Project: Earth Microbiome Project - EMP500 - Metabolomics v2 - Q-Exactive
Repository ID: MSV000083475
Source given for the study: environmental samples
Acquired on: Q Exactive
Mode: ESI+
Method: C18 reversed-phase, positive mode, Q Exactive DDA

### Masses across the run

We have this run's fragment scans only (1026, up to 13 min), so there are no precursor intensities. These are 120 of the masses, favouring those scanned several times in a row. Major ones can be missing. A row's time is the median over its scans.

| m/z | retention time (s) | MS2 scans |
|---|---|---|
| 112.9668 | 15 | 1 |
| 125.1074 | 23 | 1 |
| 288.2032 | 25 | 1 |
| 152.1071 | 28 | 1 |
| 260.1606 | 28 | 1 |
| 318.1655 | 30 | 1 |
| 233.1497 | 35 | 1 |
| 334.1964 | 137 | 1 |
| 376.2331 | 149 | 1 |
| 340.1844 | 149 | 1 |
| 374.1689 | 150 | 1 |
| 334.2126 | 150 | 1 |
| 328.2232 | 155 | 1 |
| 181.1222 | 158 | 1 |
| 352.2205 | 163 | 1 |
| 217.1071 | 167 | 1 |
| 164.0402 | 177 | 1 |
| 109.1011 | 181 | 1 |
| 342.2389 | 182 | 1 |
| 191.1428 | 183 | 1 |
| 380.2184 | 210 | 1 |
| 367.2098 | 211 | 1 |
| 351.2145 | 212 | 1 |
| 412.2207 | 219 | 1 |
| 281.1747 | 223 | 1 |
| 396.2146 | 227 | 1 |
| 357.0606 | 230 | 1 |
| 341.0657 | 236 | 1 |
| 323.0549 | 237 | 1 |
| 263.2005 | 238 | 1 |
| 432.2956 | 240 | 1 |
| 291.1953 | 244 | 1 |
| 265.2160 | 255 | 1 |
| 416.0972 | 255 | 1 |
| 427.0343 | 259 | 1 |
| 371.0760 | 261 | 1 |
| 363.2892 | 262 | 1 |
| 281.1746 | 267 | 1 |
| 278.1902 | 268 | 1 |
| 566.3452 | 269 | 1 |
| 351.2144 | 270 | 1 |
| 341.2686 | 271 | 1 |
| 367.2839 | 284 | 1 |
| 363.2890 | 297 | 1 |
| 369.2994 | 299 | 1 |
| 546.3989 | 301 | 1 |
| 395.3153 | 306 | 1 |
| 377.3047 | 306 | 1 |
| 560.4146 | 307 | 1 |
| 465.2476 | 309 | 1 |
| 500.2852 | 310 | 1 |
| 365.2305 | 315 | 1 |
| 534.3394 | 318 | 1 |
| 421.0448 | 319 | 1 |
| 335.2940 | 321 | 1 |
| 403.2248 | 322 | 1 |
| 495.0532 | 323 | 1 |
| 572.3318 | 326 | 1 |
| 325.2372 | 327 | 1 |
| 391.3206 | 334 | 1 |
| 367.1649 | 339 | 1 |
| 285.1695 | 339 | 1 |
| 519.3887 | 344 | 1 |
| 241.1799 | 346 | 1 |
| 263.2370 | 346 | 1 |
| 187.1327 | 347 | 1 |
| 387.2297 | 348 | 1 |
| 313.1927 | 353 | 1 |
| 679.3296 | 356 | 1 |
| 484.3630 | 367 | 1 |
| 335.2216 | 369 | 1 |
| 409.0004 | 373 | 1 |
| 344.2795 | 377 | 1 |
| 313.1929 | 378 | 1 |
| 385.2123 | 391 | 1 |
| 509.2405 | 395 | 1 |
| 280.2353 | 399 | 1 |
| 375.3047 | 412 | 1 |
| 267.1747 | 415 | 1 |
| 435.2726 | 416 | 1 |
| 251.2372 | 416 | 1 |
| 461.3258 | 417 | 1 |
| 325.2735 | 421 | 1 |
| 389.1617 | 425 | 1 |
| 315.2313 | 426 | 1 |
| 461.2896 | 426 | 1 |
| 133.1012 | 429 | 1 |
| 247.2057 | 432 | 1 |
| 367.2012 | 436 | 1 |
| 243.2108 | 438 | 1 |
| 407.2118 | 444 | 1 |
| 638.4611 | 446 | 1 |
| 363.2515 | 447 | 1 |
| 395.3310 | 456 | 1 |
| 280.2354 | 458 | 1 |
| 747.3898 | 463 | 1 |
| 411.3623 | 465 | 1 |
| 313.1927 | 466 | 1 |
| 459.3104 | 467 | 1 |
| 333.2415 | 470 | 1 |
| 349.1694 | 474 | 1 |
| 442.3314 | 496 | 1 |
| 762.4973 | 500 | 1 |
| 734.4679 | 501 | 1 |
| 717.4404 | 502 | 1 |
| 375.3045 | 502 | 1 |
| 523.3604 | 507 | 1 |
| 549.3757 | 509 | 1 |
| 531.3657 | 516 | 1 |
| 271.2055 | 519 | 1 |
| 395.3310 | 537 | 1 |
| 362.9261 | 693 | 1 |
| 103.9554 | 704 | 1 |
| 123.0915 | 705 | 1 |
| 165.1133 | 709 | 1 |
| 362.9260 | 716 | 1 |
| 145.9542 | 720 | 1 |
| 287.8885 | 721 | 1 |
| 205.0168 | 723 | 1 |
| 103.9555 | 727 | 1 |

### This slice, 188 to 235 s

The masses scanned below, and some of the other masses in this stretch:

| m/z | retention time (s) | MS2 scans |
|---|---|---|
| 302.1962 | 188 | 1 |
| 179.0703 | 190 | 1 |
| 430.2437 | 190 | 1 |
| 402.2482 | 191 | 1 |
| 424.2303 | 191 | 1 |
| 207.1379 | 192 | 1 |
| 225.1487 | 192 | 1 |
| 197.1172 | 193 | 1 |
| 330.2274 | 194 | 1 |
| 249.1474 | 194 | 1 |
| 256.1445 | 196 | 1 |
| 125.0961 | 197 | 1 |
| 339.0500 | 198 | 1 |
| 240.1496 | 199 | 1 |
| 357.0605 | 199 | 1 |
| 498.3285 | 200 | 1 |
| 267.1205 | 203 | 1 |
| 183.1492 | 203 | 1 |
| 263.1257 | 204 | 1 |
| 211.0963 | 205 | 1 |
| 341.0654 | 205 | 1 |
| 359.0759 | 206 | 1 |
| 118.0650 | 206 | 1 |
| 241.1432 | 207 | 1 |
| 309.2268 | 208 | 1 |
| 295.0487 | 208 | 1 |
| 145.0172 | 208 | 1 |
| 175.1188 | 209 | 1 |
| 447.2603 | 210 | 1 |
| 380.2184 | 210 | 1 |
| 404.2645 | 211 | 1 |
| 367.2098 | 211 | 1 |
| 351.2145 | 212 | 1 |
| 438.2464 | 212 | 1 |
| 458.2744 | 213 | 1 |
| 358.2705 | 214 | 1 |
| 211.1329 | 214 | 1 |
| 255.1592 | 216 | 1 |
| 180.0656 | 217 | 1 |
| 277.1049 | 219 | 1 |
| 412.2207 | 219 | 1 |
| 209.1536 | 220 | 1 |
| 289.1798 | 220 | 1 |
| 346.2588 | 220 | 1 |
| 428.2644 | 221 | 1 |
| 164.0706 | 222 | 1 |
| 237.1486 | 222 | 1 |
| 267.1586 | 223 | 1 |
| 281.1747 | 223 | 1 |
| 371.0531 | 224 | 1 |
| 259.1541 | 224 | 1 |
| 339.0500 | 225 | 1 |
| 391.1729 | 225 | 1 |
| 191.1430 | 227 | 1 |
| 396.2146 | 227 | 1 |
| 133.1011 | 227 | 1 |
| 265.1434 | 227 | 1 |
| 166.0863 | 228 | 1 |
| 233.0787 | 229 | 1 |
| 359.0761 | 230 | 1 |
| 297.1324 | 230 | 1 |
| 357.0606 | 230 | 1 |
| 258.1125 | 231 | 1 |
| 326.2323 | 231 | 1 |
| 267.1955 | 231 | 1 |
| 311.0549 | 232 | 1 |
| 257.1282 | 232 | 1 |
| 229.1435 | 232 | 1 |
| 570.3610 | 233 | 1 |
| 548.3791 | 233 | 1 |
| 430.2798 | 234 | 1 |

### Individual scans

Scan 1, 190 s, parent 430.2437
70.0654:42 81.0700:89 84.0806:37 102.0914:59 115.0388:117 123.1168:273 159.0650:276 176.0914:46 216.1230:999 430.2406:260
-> [M+H]+ of C21H35NO8, probably COC(=O)CCC(=O)OCCN1C(C)(C)CC(OC(=O)CCC(=O)OC)CC1(C)C. Confidence 0.77.
Chance of each structure for C21H35NO8 [M+H]+: COC(=O)CCC(=O)OCCN1C(C)(C)CC(OC(=O)CCC(=O)OC)CC1(C)C, p=0.77; not listed, p=0.23
Peak assignments: 70.0654 C4H8N+; 81.0700 C6H9+; 102.0914 C5H12NO+; 115.0388 C5H7O3+; 123.1168 C9H15+; 159.0650 C7H11O4+; 176.0914 C7H14NO4+; 216.1230 C10H18NO4+; 430.2406 precursor

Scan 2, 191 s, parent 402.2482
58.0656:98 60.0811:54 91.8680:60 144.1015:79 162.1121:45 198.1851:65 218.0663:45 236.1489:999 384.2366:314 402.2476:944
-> C20H36NO7+ fits the precursor's mass; [M+H]+ of C20H35NO7. Structure not assigned.
Peak assignments: 58.0656 C3H8N+; 60.0811 C3H10N+; 144.1015 C7H14NO2+; 162.1121 C7H16NO3+; 198.1851 C12H24NO+; 218.0663 C8H12NO6+; 236.1489 C10H22NO5+; 384.2366 C20H34NO6+ loss of H2O; 402.2476 precursor

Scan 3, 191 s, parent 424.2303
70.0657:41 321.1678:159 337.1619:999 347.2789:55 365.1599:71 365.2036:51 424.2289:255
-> Elutes with scan 2, and the two masses fit one molecule, C20H35NO7, as [M+H]+ there and [M+Na]+ here. Going by this scan only: Candidate ion formulas, none certain: C26H34NO2S+ 0.50. Top candidate: [M+H]+ of C26H33NO2S. Under C26H34NO2S+: fragment formulas: 337.1619 C22H25OS+, 321.1678 C22H25S+, 70.0657 C4H8N+.

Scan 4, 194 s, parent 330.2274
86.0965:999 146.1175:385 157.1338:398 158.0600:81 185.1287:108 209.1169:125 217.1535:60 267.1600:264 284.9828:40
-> The ion is C17H32NO5+. This scan alone may not settle the call. Confidence 0.97.
Peak assignments: 86.0965 C5H12N+; 146.1175 C7H16NO2+; 158.0600 C10H8NO+

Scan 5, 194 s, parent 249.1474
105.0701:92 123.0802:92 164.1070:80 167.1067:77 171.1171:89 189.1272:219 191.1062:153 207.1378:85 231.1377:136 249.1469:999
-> Precursor loses H2O to 231.1377, C2H2O to 207.1378, C2H4O2 to 189.1272. Low-mass fragments fit 171.1171 C13H15+, 167.1067 C10H15O2+, 123.0802 C8H11O+, 105.0701 C8H9+.

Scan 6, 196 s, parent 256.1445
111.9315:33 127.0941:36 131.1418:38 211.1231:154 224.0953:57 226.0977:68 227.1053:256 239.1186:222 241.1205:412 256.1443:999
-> Likely formula C15H17N3O ([M+H]+, ion C15H18N3O+). Confidence 1.00.
Peak assignments: 211.1231 C14H15N2+ loss of CH3NO; 224.0953 C14H12N2O+•; 226.0977 C13H12N3O+ loss of C2H6; 227.1053 C13H13N3O+•; 239.1186 C15H15N2O+ loss of NH3; 241.1205 C14H15N3O+•; 256.1443 precursor

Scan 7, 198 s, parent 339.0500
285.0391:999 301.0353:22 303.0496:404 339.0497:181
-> Ion formula probably C18H11O7+. Confidence 0.89.
Peak assignments: 285.0391 C15H9O6+ loss of C3H2O; 339.0497 precursor

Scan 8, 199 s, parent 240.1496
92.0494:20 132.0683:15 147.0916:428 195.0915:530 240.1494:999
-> Likely formula C15H17N3 ([M+H]+, ion C15H18N3+). Confidence 0.96.
Chance of each structure for C15H17N3 [M+H]+: 1,1-dimethyl-2,3-diphenylguanidine, CN(C)C(=Nc1ccccc1)Nc1ccccc1, p=0.43; not listed, p=0.57
Peak assignments: 147.0916 C9H11N2+ loss of C6H7N; 195.0915 C13H11N2+ loss of C2H7N; 240.1494 precursor

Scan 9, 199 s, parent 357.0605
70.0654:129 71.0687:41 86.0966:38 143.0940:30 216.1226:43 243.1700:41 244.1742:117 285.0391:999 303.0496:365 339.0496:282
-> Precursor loses H2O to 339.0496. Candidate ion formulas, none certain: C10H19N2O8P2+ 0.60. Top candidate: [M+H]+ of C10H18N2O8P2. Under C10H19N2O8P2+: assigned ions: 339.0496 C10H17N2O7P2+, 303.0496 C7H17N2O7P2+, 285.0391 C7H15N2O6P2+, 70.0654 C4H8N+.

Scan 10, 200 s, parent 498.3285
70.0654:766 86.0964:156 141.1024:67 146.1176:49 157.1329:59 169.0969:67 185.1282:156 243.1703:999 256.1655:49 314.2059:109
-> Likely formula C24H43N5O6 ([M+H]+, ion C24H44N5O6+). This scan alone may not settle the call. Confidence 0.90.
Peak assignments: 70.0654 C4H8N+; 86.0964 C5H12N+; 141.1024 C7H13N2O+; 146.1176 C7H16NO2+; 157.1329 C8H17N2O+; 169.0969 C8H13N2O2+; 185.1282 C9H17N2O2+; 243.1703 C12H23N2O3+; 256.1655 C12H22N3O3+

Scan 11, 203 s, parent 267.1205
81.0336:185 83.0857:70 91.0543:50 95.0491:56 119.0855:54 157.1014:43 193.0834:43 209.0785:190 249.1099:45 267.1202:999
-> Ion formula probably C12H20NaO5+. Confidence 0.53.
Peak assignments: 81.0336 C5H5O+; 83.0857 C6H11+; 91.0543 C7H7+; 95.0491 C6H7O+; 119.0855 C9H11+; 193.0834 C9H14NaO3+ loss of C3H6O2; 209.0785 C9H14NaO4+ loss of C3H6O; 249.1099 C12H18NaO4+ loss of H2O; 267.1202 precursor

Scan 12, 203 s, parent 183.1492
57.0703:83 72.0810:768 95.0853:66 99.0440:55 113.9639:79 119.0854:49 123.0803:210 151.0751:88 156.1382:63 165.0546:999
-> The ion is C10H19N2O+. Some main peaks are unassigned, so the spectrum may be mixed.

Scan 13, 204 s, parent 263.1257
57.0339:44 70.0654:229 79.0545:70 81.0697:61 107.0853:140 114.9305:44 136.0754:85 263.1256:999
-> Low-mass fragments fit 107.0853 C8H11+, 81.0697 C6H9+, 79.0545 C6H7+, 70.0654 C4H8N+, 57.0339 C3H5O+. Commonly read as 70.0654 (proline immonium), though other structures fit.

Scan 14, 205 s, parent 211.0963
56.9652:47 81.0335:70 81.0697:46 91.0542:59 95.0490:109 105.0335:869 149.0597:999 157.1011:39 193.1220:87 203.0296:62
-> [M+H]+ of C11H14O4, probably 2-(2-Hydroxyethoxy)ethyl benzoate, O=C(OCCOCCO)c1ccccc1. Confidence 0.73. Class: Benzene and substituted derivatives.
Chance of each structure for C11H14O4 [M+H]+: 2-(2-Hydroxyethoxy)ethyl benzoate, O=C(OCCOCCO)c1ccccc1, p=0.73; not listed, p=0.27
Peak assignments: 81.0335 C5H5O+; 81.0697 C6H9+; 91.0542 C7H7+; 95.0490 C6H7O+; 105.0335 C7H5O+ benzoyl; 149.0597 C9H9O2+ loss of C2H6O2

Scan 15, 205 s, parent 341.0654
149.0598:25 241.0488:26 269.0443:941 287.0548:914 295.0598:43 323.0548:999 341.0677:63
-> The ion is C18H13O7+. Confidence 1.00.
Peak assignments: 269.0443 C15H9O5+ loss of C3H4O2; 287.0548 C15H11O6+ loss of C3H2O; 295.0598 C17H11O5+ loss of CH2O2; 323.0548 C18H11O6+ loss of H2O; 341.0677 precursor

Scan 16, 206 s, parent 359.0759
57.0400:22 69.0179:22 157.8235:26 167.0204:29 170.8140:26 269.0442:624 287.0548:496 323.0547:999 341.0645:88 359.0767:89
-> The ion is C18H15O8+. Confidence 1.00.
Peak assignments: 269.0442 C15H9O5+ loss of C3H6O3; 287.0548 C15H11O6+ loss of C3H4O2; 323.0547 C18H11O6+ loss of 2 H2O; 341.0645 C18H13O7+ loss of H2O; 359.0767 precursor

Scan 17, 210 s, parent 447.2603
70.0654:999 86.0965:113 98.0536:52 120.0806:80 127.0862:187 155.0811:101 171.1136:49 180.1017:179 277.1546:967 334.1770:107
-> Likely formula C23H34N4O5 ([M+H]+, ion C23H35N4O5+). Confidence 0.99.
Peak assignments: 70.0654 C4H8N+; 86.0965 C5H12N+; 120.0806 C8H10N+; 127.0862 C6H11N2O+; 155.0811 C7H11N2O2+; 171.1136 C8H15N2O2+; 180.1017 C10H14NO2+; 277.1546 C15H21N2O3+

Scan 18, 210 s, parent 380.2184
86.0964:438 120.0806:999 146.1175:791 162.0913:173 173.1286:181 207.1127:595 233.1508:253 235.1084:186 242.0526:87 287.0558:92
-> Likely formula C19H29N3O5 ([M+H]+, ion C19H30N3O5+). Confidence 0.97.
Peak assignments: 86.0964 C5H12N+; 120.0806 C8H10N+; 146.1175 C7H16NO2+; 162.0913 C10H12NO+; 173.1286 C8H17N2O2+; 207.1127 C11H15N2O2+; 235.1084 C12H15N2O3+

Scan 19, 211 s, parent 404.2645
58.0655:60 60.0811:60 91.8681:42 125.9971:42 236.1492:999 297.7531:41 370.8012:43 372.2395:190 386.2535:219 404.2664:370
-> Precursor loses H2O to 386.2535. Candidate ion formulas, none certain: C20H38NO7+ 0.92. Top candidate: [M+H]+ of C20H37NO7. Under C20H38NO7+: assigned product ions: 386.2535 C20H36NO6+, 236.1492 C10H22NO5+, 60.0811 C3H10N+, 58.0655 C3H8N+.

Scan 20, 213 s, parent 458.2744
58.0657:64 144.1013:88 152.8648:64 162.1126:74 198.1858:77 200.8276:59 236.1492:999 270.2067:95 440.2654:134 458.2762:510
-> Best formula C23H39NO8 as [M+H]+; not identified further.
Peak assignments: 58.0657 C3H8N+; 144.1013 C7H14NO2+; 162.1126 C7H16NO3+; 198.1858 C12H24NO+; 236.1492 C10H22NO5+; 270.2067 C15H28NO3+; 440.2654 C23H38NO7+ loss of H2O; 458.2762 precursor

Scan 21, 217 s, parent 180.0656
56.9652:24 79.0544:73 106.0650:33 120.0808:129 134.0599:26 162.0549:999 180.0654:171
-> Likely formula C9H9NO3 ([M+H]+, ion C9H10NO3+). Confidence 0.86.
Peak assignments: 79.0544 C6H7+; 162.0549 C9H8NO2+ loss of H2O; 180.0654 precursor

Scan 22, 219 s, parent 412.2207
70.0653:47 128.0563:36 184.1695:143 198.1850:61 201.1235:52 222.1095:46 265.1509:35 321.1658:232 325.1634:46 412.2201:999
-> Likely formula C21H31N3O4 ([M+Na]+, ion C21H31N3NaO4+). This ion alone may not settle the call. Confidence 0.90.
Peak assignments: 70.0653 C4H8N+; 184.1695 C11H22NO+; 198.1850 C12H24NO+; 201.1235 C9H17N2O3+; 222.1095 C10H17NNaO3+; 321.1658 C14H24N3NaO4+•; 412.2201 precursor

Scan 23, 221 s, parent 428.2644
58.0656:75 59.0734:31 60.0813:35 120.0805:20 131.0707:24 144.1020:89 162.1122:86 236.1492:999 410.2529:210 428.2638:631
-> Ion formula probably C22H38NO7+. Confidence 0.58.
Peak assignments: 58.0656 C3H8N+; 144.1020 C7H14NO2+; 162.1122 C7H16NO3+; 236.1492 C10H22NO5+; 410.2529 C22H36NO6+ loss of H2O; 428.2638 precursor

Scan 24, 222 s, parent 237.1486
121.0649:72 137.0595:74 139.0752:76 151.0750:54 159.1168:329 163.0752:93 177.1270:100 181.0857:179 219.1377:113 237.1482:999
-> The ion is C14H21O3+. Confidence 1.00.
Peak assignments: 121.0649 C8H9O+; 137.0595 C8H9O2+; 139.0752 C8H11O2+ loss of C6H10O; 151.0750 C9H11O2+ loss of C5H10O; 159.1168 C12H15+ loss of C2H6O3; 163.0752 C10H11O2+ loss of C4H10O; 177.1270 C12H17O+ loss of C2H4O2; 181.0857 C10H13O3+ loss of C4H8; 219.1377 C14H19O2+ loss of H2O; 237.1482 precursor

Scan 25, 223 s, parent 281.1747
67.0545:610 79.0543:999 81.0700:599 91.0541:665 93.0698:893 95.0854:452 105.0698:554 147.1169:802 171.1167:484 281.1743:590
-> The ion is C16H25O4+. Confidence 1.00.
Peak assignments: 67.0545 C5H7+; 79.0543 C6H7+; 81.0700 C6H9+; 91.0541 C7H7+; 93.0698 C7H9+; 95.0854 C7H11+; 105.0698 C8H9+; 171.1167 C13H15+; 281.1743 precursor

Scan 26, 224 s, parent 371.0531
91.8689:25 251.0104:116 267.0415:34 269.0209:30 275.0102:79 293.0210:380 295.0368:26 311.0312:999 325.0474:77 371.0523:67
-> Likely formula C16H15ClO8 ([M+H]+, ion C16H16ClO8+). Confidence 0.92.
Peak assignments: 251.0104 C12H8ClO4+; 275.0102 C14H8ClO4+; 293.0210 C14H10ClO5+ loss of C2H6O3; 311.0312 C14H12ClO6+ loss of C2H4O2; 325.0474 C15H14ClO6+ loss of CH2O2; 371.0523 precursor

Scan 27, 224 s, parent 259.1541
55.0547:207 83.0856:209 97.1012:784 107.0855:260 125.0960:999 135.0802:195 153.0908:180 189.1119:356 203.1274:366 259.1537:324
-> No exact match. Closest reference: Diethyl 2-methyl-3-oxosuccinate, CCOC(=O)C(=O)C(C)C(=O)OCC ([M+H]+ 203.0914), shifted by +56.0626 (+C4H8). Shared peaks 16, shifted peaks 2. So [M+H]+ of C13H22O5. The link is tentative.
Peak assignments: 55.0547 C4H7+; 83.0856 C6H11+; 97.1012 C7H13+; 107.0855 C8H11+; 125.0960 C8H13O+; 135.0802 C9H11O+; 153.0908 C9H13O2+; 203.1274 C10H19O4+ loss of C3H4O; 259.1537 precursor

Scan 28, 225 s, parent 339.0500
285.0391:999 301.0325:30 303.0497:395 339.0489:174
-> Ion formula probably C18H11O7+. Confidence 0.89.
Peak assignments: 285.0391 C15H9O6+ loss of C3H2O; 339.0489 precursor

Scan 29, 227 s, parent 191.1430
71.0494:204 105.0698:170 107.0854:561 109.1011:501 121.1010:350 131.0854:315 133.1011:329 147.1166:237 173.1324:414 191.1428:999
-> The ion is C13H19O+. Confidence 1.00.
Peak assignments: 71.0494 C4H7O+; 105.0698 C8H9+ loss of C5H10O; 107.0854 C8H11+ loss of C5H8O; 109.1011 C8H13+ loss of C5H6O; 131.0854 C10H11+ loss of C3H8O; 173.1324 C13H17+ loss of H2O; 191.1428 precursor

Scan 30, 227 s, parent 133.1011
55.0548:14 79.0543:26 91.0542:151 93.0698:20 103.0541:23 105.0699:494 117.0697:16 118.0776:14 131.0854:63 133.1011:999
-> The ion is C10H13+. Confidence 1.00.
Peak assignments: 79.0543 C6H7+ loss of C4H6; 91.0542 C7H7+ loss of C3H6; 93.0698 C7H9+ loss of C3H4; 103.0541 C8H7+ loss of C2H6; 105.0699 C8H9+ loss of C2H4

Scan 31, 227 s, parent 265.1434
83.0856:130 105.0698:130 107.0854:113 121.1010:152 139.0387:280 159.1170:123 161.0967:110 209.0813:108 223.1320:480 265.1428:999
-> The ion is C15H21O4+. Confidence 0.99.
Peak assignments: 83.0856 C6H11+; 105.0698 C8H9+; 107.0854 C8H11+; 139.0387 C7H7O3+; 159.1170 C12H15+; 161.0967 C11H13O+; 209.0813 C11H13O4+ loss of C4H8; 223.1320 C13H19O3+ loss of C2H2O; 265.1428 precursor

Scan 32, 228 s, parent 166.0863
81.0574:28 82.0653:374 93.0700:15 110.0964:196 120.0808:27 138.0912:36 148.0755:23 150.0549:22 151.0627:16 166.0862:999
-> The ion is C9H12NO2+. Confidence 1.00.
Peak assignments: 82.0653 C5H8N+ loss of C4H4O2; 93.0700 C7H9+ loss of C2H3NO2; 110.0964 C7H12N+ loss of C2O2; 120.0808 C8H10N+ loss of CH2O2; 138.0912 C8H12NO+ loss of CO; 148.0755 C9H10NO+ loss of H2O; 150.0549 C8H8NO2+ loss of CH4; 166.0862 precursor

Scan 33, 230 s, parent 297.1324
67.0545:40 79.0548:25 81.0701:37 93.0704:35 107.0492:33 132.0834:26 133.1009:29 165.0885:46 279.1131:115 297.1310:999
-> Low-mass fragments fit 107.0492 C7H7O+, 81.0701 C6H9+, 67.0545 C5H7+.

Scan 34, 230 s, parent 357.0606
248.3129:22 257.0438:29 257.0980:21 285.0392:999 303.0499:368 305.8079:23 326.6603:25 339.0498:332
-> The ion is C18H13O8+. Confidence 1.00.
Peak assignments: 285.0392 C15H9O6+ loss of C3H4O2; 303.0499 C15H11O7+ loss of C3H2O; 339.0498 C18H11O7+ loss of H2O

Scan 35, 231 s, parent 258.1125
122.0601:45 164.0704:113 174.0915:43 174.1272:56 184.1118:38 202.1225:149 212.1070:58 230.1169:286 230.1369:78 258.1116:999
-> Likely formula C15H15NO3 ([M+H]+, ion C15H16NO3+). Confidence 0.77.
Peak assignments: 122.0601 C7H8NO+; 164.0704 C9H10NO2+ loss of C6H6O; 174.0915 C11H12NO+ loss of C4H4O2; 174.1272 C12H16N+ loss of C3O3; 184.1118 C13H14N+ loss of C2H2O3; 202.1225 C13H16NO+ loss of C2O2; 212.1070 C14H14NO+ loss of CH2O2; 230.1169 C14H16NO2+ loss of CO; 258.1116 precursor

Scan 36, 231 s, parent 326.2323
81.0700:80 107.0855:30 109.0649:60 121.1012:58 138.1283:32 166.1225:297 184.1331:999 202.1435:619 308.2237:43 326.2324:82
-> The ion is C18H32NO4+. Confidence 0.99.
Peak assignments: 81.0700 C6H9+; 109.0649 C7H9O+; 166.1225 C10H16NO+; 184.1331 C10H18NO2+; 202.1435 C10H20NO3+; 326.2324 precursor

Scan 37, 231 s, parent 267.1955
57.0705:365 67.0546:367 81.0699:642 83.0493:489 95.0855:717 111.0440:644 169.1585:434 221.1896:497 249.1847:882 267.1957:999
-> The ion is C16H27O3+. Confidence 0.99.
Peak assignments: 57.0705 C4H9+; 67.0546 C5H7+; 81.0699 C6H9+; 83.0493 C5H7O+; 95.0855 C7H11+; 111.0440 C6H7O2+; 169.1585 C11H21O+ loss of C5H6O2; 221.1896 C15H25O+ loss of CH2O2; 249.1847 C16H25O2+ loss of H2O; 267.1957 precursor

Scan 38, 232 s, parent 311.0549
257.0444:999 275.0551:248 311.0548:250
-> Ion formula probably C17H11O6+. Confidence 0.51.
Peak assignments: 257.0444 C14H9O5+ loss of C3H2O; 311.0548 precursor

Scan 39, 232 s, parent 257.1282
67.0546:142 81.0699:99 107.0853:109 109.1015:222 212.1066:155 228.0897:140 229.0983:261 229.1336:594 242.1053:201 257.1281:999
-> The ion is C15H17N2O2+. Confidence 1.00.
Peak assignments: 67.0546 C5H7+; 81.0699 C6H9+; 107.0853 C8H11+; 109.1015 C8H13+; 212.1066 C14H14NO+ loss of CH3NO; 228.0897 C13H12N2O2+•; 229.1336 C14H17N2O+ loss of CO; 242.1053 C14H14N2O2+•; 257.1281 precursor

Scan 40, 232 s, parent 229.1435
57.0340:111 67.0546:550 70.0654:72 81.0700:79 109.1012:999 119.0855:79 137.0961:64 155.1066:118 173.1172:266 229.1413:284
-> Likely formula C12H20O4 ([M+H]+, ion C12H21O4+). Confidence 0.98.
Peak assignments: 57.0340 C3H5O+; 67.0546 C5H7+; 81.0700 C6H9+; 109.1012 C8H13+; 119.0855 C9H11+; 137.0961 C9H13O+ loss of C3H8O3; 155.1066 C9H15O2+ loss of C3H6O2; 173.1172 C9H17O3+ loss of C3H4O; 229.1413 precursor

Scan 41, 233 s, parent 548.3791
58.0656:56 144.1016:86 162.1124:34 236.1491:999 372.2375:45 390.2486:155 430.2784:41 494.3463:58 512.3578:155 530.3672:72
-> Likely formula C28H53NO9 ([M+H]+, ion C28H54NO9+). Confidence 0.96.
Peak assignments: 58.0656 C3H8N+; 144.1016 C7H14NO2+; 236.1491 C10H22NO5+; 372.2375 C19H34NO6+; 390.2486 C19H36NO7+; 430.2784 C22H40NO7+; 494.3463 C28H48NO6+ loss of 3 H2O; 512.3578 C28H50NO7+ loss of 2 H2O; 530.3672 C28H52NO8+ loss of H2O

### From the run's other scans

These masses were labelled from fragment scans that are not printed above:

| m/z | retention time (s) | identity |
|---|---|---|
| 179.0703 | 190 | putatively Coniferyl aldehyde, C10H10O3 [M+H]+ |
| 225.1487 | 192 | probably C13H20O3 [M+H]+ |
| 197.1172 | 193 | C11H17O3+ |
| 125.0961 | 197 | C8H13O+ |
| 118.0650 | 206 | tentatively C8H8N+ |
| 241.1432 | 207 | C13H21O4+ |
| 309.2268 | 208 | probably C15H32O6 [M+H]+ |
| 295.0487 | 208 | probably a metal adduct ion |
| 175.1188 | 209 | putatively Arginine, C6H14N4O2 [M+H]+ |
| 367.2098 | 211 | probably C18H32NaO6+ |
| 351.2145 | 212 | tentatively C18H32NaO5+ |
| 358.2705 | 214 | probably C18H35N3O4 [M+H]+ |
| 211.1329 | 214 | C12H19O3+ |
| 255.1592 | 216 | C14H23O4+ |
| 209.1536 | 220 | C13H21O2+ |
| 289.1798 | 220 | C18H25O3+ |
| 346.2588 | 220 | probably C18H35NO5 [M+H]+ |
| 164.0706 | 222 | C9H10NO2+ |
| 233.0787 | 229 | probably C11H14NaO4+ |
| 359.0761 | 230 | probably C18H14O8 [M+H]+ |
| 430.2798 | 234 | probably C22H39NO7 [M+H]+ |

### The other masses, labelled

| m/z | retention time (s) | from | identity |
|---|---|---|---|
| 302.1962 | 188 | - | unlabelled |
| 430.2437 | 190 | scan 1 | likely COC(=O)CCC(=O)OCCN1C(C)(C)CC(OC(=O)CCC(=O)OC)CC1(C)C, C21H35NO8 [M+H]+, usually a lab contaminant |
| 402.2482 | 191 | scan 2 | probably C20H35NO7 [M+H]+ |
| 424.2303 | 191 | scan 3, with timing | probably [M+Na]+ of the molecule that gives 402.2482 (C20H35NO7) |
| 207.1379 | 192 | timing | probably [M+H-H2O]+ of the molecule that gives 225.1487 (C13H20O3) |
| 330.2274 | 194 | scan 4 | probably C17H32NO5+ |
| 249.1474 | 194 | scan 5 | unlabelled |
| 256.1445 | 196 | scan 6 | probably C15H17N3O [M+H]+ |
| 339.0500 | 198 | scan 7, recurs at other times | tentatively C18H11O7+ (perhaps background, or a peak's tail) |
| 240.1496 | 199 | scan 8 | probably C15H17N3 [M+H]+ |
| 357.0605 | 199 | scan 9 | unlabelled |
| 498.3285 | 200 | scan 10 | probably C24H43N5O6 [M+H]+ |
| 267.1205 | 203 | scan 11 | tentatively C12H20NaO5+ |
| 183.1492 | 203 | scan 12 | probably C10H19N2O+ (the spectrum may be mixed) |
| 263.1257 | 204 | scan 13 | unlabelled |
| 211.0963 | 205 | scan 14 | likely 2-(2-Hydroxyethoxy)ethyl benzoate, C11H14O4 [M+H]+, usually a lab contaminant |
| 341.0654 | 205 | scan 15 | C18H13O7+ |
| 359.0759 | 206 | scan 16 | C18H15O8+ |
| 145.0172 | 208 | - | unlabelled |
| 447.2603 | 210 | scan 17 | probably C23H34N4O5 [M+H]+ |
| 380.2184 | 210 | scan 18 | probably C19H29N3O5 [M+H]+ |
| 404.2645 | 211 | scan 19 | unlabelled |
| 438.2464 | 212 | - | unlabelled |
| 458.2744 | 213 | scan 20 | probably C23H39NO8 [M+H]+ |
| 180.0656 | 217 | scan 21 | probably C9H9NO3 [M+H]+ |
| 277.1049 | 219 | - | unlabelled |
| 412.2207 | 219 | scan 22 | probably C21H31N3O4 [M+Na]+ |
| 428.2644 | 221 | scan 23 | tentatively C22H38NO7+ |
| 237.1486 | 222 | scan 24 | C14H21O3+ |
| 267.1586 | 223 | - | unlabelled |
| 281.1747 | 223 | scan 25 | C16H25O4+ |
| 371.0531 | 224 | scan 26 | probably C16H15ClO8 [M+H]+ |
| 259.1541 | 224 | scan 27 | probably C13H22O5 [M+H]+ |
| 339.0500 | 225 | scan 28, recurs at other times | tentatively C18H11O7+ (perhaps background, or a peak's tail) |
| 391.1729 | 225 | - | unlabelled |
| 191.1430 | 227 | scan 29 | C13H19O+ |
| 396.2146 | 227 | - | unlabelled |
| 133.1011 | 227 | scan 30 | C10H13+ |
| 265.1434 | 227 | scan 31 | C15H21O4+ |
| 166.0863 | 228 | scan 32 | C9H12NO2+ |
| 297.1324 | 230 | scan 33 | unlabelled |
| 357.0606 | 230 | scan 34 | C18H13O8+ |
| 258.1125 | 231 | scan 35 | probably C15H15NO3 [M+H]+ |
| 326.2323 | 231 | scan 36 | C18H32NO4+ |
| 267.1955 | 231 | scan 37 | C16H27O3+ |
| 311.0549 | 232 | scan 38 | tentatively C17H11O6+ |
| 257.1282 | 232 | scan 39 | C15H17N2O2+ |
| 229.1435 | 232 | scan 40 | probably C12H20O4 [M+H]+ |
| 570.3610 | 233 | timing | probably [M+Na]+ of the molecule that gives 548.3791 (C28H53NO9) |
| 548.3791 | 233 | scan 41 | probably C28H53NO9 [M+H]+ |

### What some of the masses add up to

- At 191 s, 2 masses probably come from one molecule, C20H35NO7: 402.2482 [M+H]+ and 424.2303 [M+Na]+.
- At 192 s, 2 masses probably come from one molecule, C13H20O3: 225.1487 [M+H]+ and 207.1379 [M+H-H2O]+.
- At 233 s, 2 masses probably come from one molecule, C28H53NO9: 548.3791 [M+H]+ and 570.3610 [M+Na]+.